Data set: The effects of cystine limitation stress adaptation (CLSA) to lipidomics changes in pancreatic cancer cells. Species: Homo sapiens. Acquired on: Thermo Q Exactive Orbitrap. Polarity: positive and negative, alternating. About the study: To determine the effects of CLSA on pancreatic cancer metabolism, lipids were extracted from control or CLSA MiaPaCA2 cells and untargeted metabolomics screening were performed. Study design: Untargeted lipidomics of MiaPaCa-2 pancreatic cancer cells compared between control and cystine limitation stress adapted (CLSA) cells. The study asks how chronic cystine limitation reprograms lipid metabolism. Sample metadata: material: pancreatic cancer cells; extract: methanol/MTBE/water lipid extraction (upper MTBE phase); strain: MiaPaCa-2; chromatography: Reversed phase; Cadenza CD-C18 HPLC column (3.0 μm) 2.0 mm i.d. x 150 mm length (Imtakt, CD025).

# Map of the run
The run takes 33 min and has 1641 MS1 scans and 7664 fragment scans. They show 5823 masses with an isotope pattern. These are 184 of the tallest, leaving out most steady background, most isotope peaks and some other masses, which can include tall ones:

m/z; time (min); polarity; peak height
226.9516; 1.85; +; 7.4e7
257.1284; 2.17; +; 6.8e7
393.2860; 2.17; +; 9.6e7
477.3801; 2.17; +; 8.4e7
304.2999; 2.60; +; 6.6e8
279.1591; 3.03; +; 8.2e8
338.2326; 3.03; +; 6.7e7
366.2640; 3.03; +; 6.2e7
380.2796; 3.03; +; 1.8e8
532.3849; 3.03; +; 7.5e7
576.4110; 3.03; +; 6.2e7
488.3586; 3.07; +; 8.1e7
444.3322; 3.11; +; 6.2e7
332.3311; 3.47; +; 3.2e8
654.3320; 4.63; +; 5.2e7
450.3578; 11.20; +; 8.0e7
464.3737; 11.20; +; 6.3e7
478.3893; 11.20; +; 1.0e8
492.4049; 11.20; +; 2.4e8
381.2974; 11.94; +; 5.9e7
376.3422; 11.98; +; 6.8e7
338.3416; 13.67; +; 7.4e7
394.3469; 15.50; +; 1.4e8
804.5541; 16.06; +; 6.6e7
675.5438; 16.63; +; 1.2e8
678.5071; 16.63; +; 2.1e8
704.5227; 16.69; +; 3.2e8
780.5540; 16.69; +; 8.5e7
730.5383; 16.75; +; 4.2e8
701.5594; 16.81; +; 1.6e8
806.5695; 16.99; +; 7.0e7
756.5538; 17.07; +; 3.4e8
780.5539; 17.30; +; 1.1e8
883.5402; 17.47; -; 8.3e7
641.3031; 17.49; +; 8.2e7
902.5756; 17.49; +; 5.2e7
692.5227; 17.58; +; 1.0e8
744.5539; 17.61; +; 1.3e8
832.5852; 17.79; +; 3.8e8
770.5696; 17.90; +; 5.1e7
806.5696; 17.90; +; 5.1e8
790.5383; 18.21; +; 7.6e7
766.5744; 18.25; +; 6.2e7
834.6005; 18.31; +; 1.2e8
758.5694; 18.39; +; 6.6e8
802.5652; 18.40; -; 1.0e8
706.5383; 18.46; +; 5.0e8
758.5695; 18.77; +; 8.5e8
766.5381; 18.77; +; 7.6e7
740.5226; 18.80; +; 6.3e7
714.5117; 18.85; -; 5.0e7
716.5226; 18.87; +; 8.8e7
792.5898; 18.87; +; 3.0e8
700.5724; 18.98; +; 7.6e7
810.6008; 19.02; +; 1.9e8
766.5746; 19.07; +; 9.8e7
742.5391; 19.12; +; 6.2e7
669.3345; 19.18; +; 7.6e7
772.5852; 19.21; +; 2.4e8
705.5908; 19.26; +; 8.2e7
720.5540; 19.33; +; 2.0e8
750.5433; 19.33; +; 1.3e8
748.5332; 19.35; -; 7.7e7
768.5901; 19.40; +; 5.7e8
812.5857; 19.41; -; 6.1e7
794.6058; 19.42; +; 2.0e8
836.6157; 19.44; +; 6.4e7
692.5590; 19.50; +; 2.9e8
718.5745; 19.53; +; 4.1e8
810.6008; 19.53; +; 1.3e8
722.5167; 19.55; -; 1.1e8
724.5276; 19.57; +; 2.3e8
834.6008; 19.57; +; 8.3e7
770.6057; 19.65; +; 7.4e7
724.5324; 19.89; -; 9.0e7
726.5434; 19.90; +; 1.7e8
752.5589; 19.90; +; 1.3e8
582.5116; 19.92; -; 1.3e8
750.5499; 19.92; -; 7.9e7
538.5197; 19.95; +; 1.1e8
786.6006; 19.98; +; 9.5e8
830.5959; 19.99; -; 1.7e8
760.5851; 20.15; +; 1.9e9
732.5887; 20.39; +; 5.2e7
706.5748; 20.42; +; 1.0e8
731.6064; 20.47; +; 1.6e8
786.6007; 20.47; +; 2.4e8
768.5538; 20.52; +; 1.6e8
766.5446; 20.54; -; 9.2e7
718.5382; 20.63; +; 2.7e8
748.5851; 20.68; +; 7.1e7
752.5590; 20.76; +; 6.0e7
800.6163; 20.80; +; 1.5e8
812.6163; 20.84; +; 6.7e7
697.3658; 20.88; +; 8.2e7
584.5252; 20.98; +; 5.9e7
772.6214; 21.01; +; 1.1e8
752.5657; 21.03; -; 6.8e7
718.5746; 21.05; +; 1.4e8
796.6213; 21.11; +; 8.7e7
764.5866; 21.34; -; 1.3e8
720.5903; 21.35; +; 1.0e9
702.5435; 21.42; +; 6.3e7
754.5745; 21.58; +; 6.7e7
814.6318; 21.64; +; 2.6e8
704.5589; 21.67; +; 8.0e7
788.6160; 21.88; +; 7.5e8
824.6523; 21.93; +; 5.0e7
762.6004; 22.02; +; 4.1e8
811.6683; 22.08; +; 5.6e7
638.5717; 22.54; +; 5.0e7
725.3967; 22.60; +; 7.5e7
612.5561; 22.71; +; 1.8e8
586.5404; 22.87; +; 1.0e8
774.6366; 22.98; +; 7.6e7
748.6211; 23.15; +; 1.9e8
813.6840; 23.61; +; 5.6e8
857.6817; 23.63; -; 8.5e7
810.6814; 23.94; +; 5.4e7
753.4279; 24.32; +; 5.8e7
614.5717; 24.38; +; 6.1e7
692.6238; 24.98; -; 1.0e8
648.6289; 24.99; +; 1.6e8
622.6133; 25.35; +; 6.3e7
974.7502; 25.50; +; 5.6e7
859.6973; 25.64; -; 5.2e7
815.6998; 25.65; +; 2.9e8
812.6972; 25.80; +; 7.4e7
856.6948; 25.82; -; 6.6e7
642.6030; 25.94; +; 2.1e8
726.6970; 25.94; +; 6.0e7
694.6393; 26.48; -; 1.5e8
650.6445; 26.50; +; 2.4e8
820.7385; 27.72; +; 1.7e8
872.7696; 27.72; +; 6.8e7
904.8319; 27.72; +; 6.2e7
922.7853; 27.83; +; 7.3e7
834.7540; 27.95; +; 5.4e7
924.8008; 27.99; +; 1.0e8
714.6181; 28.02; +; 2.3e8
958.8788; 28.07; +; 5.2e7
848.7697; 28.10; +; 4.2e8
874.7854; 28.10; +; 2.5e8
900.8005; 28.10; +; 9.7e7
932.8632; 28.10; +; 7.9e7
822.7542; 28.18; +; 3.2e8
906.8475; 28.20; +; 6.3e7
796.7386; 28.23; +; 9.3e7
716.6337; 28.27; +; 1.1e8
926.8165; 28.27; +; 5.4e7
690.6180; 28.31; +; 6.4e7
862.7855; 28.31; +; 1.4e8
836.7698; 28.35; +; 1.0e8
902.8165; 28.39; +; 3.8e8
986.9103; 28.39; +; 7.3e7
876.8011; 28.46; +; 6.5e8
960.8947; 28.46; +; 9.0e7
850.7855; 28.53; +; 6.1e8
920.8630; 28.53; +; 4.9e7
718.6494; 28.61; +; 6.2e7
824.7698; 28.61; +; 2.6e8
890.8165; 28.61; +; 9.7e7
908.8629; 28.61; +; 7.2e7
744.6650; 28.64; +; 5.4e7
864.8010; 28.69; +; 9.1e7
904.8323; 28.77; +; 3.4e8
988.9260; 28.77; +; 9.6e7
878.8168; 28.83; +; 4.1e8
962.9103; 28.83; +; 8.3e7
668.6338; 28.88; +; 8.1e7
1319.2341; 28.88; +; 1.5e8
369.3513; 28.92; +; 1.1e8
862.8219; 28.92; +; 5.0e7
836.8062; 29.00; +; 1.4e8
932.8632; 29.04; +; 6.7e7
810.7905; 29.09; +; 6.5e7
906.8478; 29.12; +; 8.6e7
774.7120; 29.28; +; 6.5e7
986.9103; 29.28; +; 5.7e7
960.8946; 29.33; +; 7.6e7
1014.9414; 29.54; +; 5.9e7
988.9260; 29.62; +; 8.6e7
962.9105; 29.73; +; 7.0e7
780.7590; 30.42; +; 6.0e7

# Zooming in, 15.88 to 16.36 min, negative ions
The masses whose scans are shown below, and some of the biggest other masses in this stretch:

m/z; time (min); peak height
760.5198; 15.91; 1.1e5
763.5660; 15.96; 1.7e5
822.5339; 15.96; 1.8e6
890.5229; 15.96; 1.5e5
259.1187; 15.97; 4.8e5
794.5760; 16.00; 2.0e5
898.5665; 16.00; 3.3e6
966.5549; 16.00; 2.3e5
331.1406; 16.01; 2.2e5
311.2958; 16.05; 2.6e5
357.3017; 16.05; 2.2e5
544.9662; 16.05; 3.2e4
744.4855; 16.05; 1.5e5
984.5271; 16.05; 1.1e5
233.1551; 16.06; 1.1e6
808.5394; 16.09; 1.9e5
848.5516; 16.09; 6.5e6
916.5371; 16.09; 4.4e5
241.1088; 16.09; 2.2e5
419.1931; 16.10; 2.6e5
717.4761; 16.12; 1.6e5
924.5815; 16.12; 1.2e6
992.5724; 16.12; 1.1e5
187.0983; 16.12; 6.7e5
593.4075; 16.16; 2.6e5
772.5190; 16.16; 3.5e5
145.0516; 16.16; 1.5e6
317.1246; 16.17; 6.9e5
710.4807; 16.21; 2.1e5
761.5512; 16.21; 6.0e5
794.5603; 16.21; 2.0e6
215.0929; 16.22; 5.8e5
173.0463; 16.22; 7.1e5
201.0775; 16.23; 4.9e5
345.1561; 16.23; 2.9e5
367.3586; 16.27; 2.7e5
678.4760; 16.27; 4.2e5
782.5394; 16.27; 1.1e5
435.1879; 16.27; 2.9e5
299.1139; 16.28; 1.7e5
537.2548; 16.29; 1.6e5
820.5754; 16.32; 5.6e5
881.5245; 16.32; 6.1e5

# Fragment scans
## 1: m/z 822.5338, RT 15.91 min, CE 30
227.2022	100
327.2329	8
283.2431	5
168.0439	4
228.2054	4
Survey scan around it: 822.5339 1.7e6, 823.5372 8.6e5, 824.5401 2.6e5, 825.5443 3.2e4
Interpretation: Tentatively the lipid PC 36:6 (C44H76NO8P, [M+HCOO]-).
Peaks:
  327.2329 C22H31O2-
  283.2431 C21H31-
  227.2022 C14H27O2-
  168.0439 C4H11NO4P-

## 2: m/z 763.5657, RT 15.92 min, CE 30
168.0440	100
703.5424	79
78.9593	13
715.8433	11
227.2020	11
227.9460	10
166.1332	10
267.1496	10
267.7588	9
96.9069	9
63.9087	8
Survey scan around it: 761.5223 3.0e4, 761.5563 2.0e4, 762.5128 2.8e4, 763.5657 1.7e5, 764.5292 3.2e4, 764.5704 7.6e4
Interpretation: C40H80N2O9P-; most likely C39H79N2O7P as [M+HCOO]-. No structure assigned.
Peaks:
  703.5424 C38H76N2O7P-
  267.1496 C17H19N2O-
  227.2020 C14H27O2-
  168.0440 C4H11NO4P-
  78.9593 O3P-

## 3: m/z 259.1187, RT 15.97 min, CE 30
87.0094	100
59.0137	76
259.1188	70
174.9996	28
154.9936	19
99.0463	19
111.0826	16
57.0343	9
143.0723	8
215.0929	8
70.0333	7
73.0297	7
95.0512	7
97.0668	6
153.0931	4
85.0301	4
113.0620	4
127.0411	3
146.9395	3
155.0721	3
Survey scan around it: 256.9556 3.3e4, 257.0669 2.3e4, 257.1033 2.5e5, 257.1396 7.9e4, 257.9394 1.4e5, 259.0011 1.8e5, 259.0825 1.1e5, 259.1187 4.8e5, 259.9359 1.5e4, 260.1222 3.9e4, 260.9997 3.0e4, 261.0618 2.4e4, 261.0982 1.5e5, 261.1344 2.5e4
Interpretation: Tentative composition C12H19O6-.
Peaks:
  259.1188 C12H19O6- (precursor)
  215.0929 C10H15O5-
  143.0723 C7H11O3-
  97.0668 C6H9O-
  95.0512 C6H7O-
  87.0094 C3H3O3-
  73.0297 C3H5O2-
  59.0137 C2H3O2-
  57.0343 C3H5O-

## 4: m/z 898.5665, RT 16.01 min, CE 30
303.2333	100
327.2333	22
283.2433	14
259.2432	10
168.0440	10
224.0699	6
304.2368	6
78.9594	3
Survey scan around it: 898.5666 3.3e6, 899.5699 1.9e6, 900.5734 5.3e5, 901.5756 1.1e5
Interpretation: C51H81NO10P-; most likely C50H80NO8P as [M+HCOO]-. No structure assigned.
Peaks:
  327.2333 C22H31O2-
  303.2333 C20H31O2-
  283.2433 C21H31-
  259.2432 C19H31-
  224.0699 C7H15NO5P-
  168.0440 C4H11NO4P-

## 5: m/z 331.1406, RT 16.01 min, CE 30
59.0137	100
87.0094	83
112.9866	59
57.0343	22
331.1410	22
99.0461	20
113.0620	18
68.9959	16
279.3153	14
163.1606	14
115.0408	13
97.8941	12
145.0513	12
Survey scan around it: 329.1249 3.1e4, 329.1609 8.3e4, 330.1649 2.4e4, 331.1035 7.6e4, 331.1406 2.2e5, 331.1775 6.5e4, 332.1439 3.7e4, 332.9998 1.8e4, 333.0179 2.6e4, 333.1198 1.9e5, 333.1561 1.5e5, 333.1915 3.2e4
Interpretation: Tentative composition C15H23O8-. A better scan would help confirm this.
Peaks:
  331.1410 C15H23O8- (precursor)
  145.0513 C6H9O4-
  115.0408 C5H7O3-
  99.0461 C5H7O2-
  87.0094 C3H3O3-
  59.0137 C2H3O2-
  57.0343 C3H5O-

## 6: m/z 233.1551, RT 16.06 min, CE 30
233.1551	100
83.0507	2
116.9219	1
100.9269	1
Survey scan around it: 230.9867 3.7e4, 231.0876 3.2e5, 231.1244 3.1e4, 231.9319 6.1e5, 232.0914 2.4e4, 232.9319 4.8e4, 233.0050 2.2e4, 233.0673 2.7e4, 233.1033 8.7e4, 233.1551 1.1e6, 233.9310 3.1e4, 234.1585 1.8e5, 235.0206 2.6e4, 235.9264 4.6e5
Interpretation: Composition C15H21O2-; not identified further.
Peaks:
  233.1551 C15H21O2- (precursor)
  83.0507 C5H7O-

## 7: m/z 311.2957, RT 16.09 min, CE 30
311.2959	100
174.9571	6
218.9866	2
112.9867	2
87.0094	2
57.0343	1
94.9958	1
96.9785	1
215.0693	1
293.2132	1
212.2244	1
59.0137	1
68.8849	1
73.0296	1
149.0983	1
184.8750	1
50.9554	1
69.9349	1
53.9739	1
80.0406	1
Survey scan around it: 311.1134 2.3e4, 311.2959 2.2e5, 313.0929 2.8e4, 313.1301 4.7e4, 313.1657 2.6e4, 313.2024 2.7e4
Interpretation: Tentative composition C20H39O2-. A better scan would help confirm this.

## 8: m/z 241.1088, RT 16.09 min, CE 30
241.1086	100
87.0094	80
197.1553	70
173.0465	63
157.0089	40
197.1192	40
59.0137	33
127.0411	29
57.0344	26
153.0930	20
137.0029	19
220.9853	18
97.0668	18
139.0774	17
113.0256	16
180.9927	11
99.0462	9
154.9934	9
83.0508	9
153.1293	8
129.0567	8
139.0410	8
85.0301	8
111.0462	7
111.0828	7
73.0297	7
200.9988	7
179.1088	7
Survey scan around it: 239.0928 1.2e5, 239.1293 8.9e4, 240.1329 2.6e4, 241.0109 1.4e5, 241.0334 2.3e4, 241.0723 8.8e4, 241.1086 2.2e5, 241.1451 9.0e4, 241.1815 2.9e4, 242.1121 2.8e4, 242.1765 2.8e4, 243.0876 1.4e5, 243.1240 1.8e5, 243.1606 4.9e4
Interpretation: Tentative composition C12H17O5-. The call may need more than this one scan. The spectrum may be mixed.
Peaks:
  241.1086 C12H17O5- (precursor)
  197.1192 C11H17O3-
  179.1088 C11H15O2-
  173.0465 C7H9O5-
  153.1293 C10H17O-
  153.0930 C9H13O2-
  139.0774 C8H11O2-
  139.0410 C7H7O3-
  129.0567 C6H9O3-
  127.0411 C6H7O3-
  111.0462 C6H7O2-
  97.0668 C6H9O-
  87.0094 C3H3O3-
  85.0301 C4H5O2-
  83.0508 C5H7O-
  73.0297 C3H5O2-
  59.0137 C2H3O2-
  57.0344 C3H5O-

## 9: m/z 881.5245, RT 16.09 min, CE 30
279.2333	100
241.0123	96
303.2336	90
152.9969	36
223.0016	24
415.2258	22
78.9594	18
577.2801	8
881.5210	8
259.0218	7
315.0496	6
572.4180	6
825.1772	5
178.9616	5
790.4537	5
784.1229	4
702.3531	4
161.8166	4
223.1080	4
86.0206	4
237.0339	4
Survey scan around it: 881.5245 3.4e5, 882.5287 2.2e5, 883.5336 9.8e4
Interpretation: C47H78O13P-; most likely C47H79O13P as [M-H]-. No structure assigned.
Peaks:
  881.5210 C47H78O13P- (precursor)
  577.2801 C27H46O11P-
  415.2258 C21H36O6P-
  315.0496 C9H16O10P-
  303.2336 C20H31O2-
  279.2333 C18H31O2-
  259.0218 C6H12O9P-
  241.0123 C6H10O8P-
  223.0016 C6H8O7P-
  152.9969 C3H6O5P-
  78.9594 O3P-

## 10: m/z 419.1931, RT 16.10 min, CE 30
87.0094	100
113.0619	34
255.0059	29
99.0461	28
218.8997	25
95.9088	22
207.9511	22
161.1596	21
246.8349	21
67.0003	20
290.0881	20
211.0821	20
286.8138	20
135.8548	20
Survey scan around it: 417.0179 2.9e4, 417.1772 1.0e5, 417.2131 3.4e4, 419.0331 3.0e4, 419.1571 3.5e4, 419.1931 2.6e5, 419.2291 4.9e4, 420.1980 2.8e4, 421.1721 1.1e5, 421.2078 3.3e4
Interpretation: Tentative composition C19H31O10-.

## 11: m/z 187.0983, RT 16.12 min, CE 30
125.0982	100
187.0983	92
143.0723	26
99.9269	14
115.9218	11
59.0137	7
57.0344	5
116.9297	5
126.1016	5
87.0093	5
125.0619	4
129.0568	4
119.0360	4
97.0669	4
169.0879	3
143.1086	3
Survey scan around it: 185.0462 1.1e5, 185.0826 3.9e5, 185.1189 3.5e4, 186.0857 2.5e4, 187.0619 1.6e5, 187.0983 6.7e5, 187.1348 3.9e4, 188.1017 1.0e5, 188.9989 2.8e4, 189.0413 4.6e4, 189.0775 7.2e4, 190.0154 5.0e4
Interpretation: Tentative composition C9H15O4-. The call may need more than this one scan.
Peaks:
  187.0983 C9H15O4- (precursor)
  143.0723 C7H11O3-
  129.0568 C6H9O3-
  125.0982 C8H13O-
  125.0619 C7H9O2-
  119.0360 C4H7O4-
  87.0093 C3H3O3-
  59.0137 C2H3O2-
  57.0344 C3H5O-

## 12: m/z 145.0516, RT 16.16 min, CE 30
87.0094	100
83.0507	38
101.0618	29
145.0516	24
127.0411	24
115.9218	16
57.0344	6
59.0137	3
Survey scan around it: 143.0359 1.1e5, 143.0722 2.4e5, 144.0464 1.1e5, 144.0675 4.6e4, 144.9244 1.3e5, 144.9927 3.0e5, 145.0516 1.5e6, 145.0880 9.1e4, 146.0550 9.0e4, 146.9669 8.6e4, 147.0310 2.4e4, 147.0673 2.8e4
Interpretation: Tentative composition C6H9O4-.
Peaks:
  145.0516 C6H9O4- (precursor)
  127.0411 C6H7O3-
  101.0618 C5H9O2-
  87.0094 C3H3O3-
  83.0507 C5H7O-
  57.0344 C3H5O-

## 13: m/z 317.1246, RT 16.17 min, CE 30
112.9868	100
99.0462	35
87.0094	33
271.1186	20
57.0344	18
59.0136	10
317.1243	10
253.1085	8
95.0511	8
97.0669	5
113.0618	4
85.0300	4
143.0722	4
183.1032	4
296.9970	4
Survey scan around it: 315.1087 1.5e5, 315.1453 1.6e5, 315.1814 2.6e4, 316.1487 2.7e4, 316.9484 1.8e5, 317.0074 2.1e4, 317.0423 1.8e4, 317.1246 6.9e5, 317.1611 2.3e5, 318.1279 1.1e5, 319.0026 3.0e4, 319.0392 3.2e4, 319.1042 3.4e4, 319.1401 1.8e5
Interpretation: Tentative composition C14H21O8-. Another ion of the same compound would help confirm this.
Peaks:
  317.1243 C14H21O8- (precursor)
  271.1186 C13H19O6-
  253.1085 C13H17O5-
  99.0462 C5H7O2-
  97.0669 C6H9O-
  95.0511 C6H7O-
  87.0094 C3H3O3-
  59.0136 C2H3O2-
  57.0344 C3H5O-

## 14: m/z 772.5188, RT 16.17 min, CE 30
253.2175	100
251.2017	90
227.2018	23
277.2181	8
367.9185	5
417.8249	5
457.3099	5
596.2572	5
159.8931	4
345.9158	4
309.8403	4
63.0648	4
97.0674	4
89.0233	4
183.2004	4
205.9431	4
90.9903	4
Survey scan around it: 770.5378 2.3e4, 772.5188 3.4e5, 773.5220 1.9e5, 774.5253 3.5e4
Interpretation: C41H75NO10P-; most likely C40H74NO8P as [M+HCOO]-. No structure assigned. Likely class: Glycerophospholipids.
Peaks:
  457.3099 C25H46O5P-
  277.2181 C18H29O2-
  253.2175 C16H29O2-
  251.2017 C16H27O2-
  227.2018 C14H27O2-

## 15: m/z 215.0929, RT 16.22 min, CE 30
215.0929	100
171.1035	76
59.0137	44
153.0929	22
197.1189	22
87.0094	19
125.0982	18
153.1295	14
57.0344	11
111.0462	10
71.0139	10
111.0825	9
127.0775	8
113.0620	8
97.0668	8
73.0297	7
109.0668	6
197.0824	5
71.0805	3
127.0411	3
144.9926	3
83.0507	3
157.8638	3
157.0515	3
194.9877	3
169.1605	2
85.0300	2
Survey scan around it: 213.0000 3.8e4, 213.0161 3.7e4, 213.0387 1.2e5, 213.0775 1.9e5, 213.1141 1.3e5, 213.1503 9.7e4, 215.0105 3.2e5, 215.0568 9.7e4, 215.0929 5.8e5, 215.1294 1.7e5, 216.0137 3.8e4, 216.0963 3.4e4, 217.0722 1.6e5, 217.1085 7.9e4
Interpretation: Composition C10H15O5-; not identified further.
Peaks:
  215.0929 C10H15O5- (precursor)
  197.0824 C10H13O4-
  171.1035 C9H15O3-
  153.0929 C9H13O2-
  127.0775 C7H11O2-
  127.0411 C6H7O3-
  125.0982 C8H13O-
  111.0825 C7H11O-
  111.0462 C6H7O2-
  109.0668 C7H9O-
  97.0668 C6H9O-
  87.0094 C3H3O3-
  73.0297 C3H5O2-
  71.0139 C3H3O2-
  59.0137 C2H3O2-
  57.0344 C3H5O-

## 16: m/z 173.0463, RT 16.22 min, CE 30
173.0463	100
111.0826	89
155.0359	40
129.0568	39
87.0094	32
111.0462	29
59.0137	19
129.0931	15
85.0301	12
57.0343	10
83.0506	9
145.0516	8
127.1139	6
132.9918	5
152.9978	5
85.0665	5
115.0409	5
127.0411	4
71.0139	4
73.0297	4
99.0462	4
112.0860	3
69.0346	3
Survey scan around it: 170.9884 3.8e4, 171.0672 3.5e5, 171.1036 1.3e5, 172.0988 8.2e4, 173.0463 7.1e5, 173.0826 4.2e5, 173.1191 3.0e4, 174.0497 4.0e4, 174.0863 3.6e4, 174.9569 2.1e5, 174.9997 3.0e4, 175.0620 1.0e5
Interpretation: Composition C7H9O5-; not identified further.
Peaks:
  173.0463 C7H9O5- (precursor)
  155.0359 C7H7O4-
  145.0516 C6H9O4-
  129.0568 C6H9O3-
  127.0411 C6H7O3-
  115.0409 C5H7O3-
  111.0462 C6H7O2-
  99.0462 C5H7O2-
  87.0094 C3H3O3-
  85.0665 C5H9O-
  85.0301 C4H5O2-
  83.0506 C5H7O-
  73.0297 C3H5O2-
  71.0139 C3H3O2-
  59.0137 C2H3O2-
  57.0343 C3H5O-

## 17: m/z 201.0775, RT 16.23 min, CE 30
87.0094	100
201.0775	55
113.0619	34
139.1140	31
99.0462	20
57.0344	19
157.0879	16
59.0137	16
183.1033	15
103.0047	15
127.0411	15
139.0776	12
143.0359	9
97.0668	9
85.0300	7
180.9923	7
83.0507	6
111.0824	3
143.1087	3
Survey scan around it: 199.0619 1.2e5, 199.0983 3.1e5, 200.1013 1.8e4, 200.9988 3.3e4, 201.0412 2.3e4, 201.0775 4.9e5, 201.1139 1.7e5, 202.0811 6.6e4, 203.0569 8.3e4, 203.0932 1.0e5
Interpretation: Tentative composition C9H13O5-.
Peaks:
  201.0775 C9H13O5- (precursor)
  157.0879 C8H13O3-
  143.0359 C6H7O4-
  127.0411 C6H7O3-
  113.0619 C6H9O2-
  103.0047 C3H3O4-
  99.0462 C5H7O2-
  97.0668 C6H9O-
  87.0094 C3H3O3-
  85.0300 C4H5O2-
  83.0507 C5H7O-
  59.0137 C2H3O2-
  57.0344 C3H5O-

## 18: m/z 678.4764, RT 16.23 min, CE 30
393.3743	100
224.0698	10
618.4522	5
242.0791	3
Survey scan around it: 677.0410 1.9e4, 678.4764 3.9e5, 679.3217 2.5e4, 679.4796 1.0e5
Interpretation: Tentatively the lipid LPC 26:1 (C34H68NO7P, [M+HCOO]-).
Peaks:
  618.4522 C33H65NO7P-
  393.3743 C26H49O2-
  224.0698 C7H15NO5P-

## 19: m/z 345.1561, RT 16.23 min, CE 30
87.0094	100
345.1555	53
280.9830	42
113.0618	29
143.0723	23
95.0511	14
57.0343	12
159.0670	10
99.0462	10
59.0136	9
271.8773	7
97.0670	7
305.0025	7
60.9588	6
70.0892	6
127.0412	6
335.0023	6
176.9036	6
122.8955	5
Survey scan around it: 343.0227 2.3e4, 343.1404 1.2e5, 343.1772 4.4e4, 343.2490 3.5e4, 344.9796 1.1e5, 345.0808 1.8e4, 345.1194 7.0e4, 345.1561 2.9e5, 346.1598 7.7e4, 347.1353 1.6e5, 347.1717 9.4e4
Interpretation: Tentative composition C16H25O8-. Another ion of the same compound would help confirm this.
Peaks:
  345.1555 C16H25O8- (precursor)
  159.0670 C7H11O4-
  143.0723 C7H11O3-
  113.0618 C6H9O2-
  99.0462 C5H7O2-
  97.0670 C6H9O-
  95.0511 C6H7O-
  87.0094 C3H3O3-
  59.0136 C2H3O2-
  57.0343 C3H5O-

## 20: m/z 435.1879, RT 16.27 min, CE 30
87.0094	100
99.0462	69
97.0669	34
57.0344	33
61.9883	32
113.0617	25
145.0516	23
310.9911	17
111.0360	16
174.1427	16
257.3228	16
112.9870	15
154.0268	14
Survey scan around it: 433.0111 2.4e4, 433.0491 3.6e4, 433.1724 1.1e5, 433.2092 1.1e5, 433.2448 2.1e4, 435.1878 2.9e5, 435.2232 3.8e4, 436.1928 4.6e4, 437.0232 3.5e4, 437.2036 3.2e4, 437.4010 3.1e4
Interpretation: Tentative composition C19H31O11-. Another ion of the same compound would help confirm this.
Peaks:
  154.0268 C7H6O4-•
  145.0516 C6H9O4-
  113.0617 C6H9O2-
  99.0462 C5H7O2-
  97.0669 C6H9O-
  87.0094 C3H3O3-
  57.0344 C3H5O-

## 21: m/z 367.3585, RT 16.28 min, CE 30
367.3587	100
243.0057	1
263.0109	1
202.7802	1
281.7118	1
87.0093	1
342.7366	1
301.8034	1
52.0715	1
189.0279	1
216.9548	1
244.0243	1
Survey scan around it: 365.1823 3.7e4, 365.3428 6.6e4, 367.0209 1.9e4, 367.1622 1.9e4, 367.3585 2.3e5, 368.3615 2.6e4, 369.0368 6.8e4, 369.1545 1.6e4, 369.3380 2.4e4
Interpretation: Tentative composition C24H47O2-.

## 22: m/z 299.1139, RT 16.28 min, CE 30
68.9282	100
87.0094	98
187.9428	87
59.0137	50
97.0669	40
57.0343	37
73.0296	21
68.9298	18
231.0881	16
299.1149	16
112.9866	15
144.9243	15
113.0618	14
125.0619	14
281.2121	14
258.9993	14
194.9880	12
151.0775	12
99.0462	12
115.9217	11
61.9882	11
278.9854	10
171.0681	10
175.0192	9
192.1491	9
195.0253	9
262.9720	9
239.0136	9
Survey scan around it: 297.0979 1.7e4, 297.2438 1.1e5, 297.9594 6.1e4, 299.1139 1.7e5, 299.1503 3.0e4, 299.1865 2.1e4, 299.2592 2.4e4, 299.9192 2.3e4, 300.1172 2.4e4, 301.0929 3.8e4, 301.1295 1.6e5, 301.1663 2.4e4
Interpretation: Tentative composition C14H19O7-.
Peaks:
  299.1149 C14H19O7- (precursor)
  231.0881 C10H15O6-
  151.0775 C9H11O2-
  125.0619 C7H9O2-
  113.0618 C6H9O2-
  99.0462 C5H7O2-
  97.0669 C6H9O-
  87.0094 C3H3O3-
  73.0296 C3H5O2-
  59.0137 C2H3O2-
  57.0343 C3H5O-

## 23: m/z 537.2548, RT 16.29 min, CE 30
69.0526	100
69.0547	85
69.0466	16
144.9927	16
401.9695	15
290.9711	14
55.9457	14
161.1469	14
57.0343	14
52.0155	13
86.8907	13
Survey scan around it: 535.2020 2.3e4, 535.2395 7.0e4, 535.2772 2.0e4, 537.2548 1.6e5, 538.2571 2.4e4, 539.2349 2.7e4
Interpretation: Fragments with one fitting formula: 69.0466 C3H5N2-, 57.0343 C3H5O-.

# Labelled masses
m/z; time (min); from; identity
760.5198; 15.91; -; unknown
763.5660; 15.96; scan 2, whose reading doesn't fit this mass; unknown
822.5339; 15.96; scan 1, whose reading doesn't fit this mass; unknown
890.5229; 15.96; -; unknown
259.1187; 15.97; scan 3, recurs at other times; tentatively C12H19O6- (perhaps background, or a peak's tail)
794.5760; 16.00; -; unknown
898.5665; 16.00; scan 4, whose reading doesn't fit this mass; unknown
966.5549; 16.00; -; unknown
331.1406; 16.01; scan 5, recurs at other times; tentatively C15H23O8- (perhaps background, or a peak's tail)
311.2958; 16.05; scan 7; tentatively C20H39O2-
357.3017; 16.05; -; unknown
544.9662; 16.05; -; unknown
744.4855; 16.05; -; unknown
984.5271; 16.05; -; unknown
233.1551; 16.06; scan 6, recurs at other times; C15H21O2- (perhaps background, or a peak's tail)
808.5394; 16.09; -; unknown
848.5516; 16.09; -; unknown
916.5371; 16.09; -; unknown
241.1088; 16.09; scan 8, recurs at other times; tentatively C12H17O5- (the spectrum may be mixed) (perhaps background, or a peak's tail)
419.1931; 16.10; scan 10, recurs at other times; tentatively C19H31O10- (perhaps background, or a peak's tail)
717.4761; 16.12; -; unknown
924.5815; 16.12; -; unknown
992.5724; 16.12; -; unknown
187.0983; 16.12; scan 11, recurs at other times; tentatively C9H15O4- (perhaps background, or a peak's tail)
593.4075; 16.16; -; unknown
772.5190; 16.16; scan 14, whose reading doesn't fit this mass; unknown
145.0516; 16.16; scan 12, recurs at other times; tentatively C6H9O4- (perhaps background, or a peak's tail)
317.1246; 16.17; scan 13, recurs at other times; tentatively C14H21O8- (perhaps background, or a peak's tail)
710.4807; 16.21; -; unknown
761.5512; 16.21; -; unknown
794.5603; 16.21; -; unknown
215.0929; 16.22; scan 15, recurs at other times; C10H15O5- (perhaps background, or a peak's tail)
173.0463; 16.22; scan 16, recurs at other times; C7H9O5- (perhaps background, or a peak's tail)
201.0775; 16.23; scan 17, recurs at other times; tentatively C9H13O5- (perhaps background, or a peak's tail)
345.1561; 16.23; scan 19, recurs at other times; tentatively C16H25O8- (perhaps background, or a peak's tail)
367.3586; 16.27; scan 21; tentatively C24H47O2-
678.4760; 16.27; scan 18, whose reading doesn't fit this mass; unknown
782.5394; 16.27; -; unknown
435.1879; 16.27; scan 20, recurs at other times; tentatively C19H31O11- (perhaps background, or a peak's tail)
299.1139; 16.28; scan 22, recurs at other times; tentatively C14H19O7- (perhaps background, or a peak's tail)
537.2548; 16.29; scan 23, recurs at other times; unknown (perhaps background, or a peak's tail)
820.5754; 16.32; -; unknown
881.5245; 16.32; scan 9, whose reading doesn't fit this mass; unknown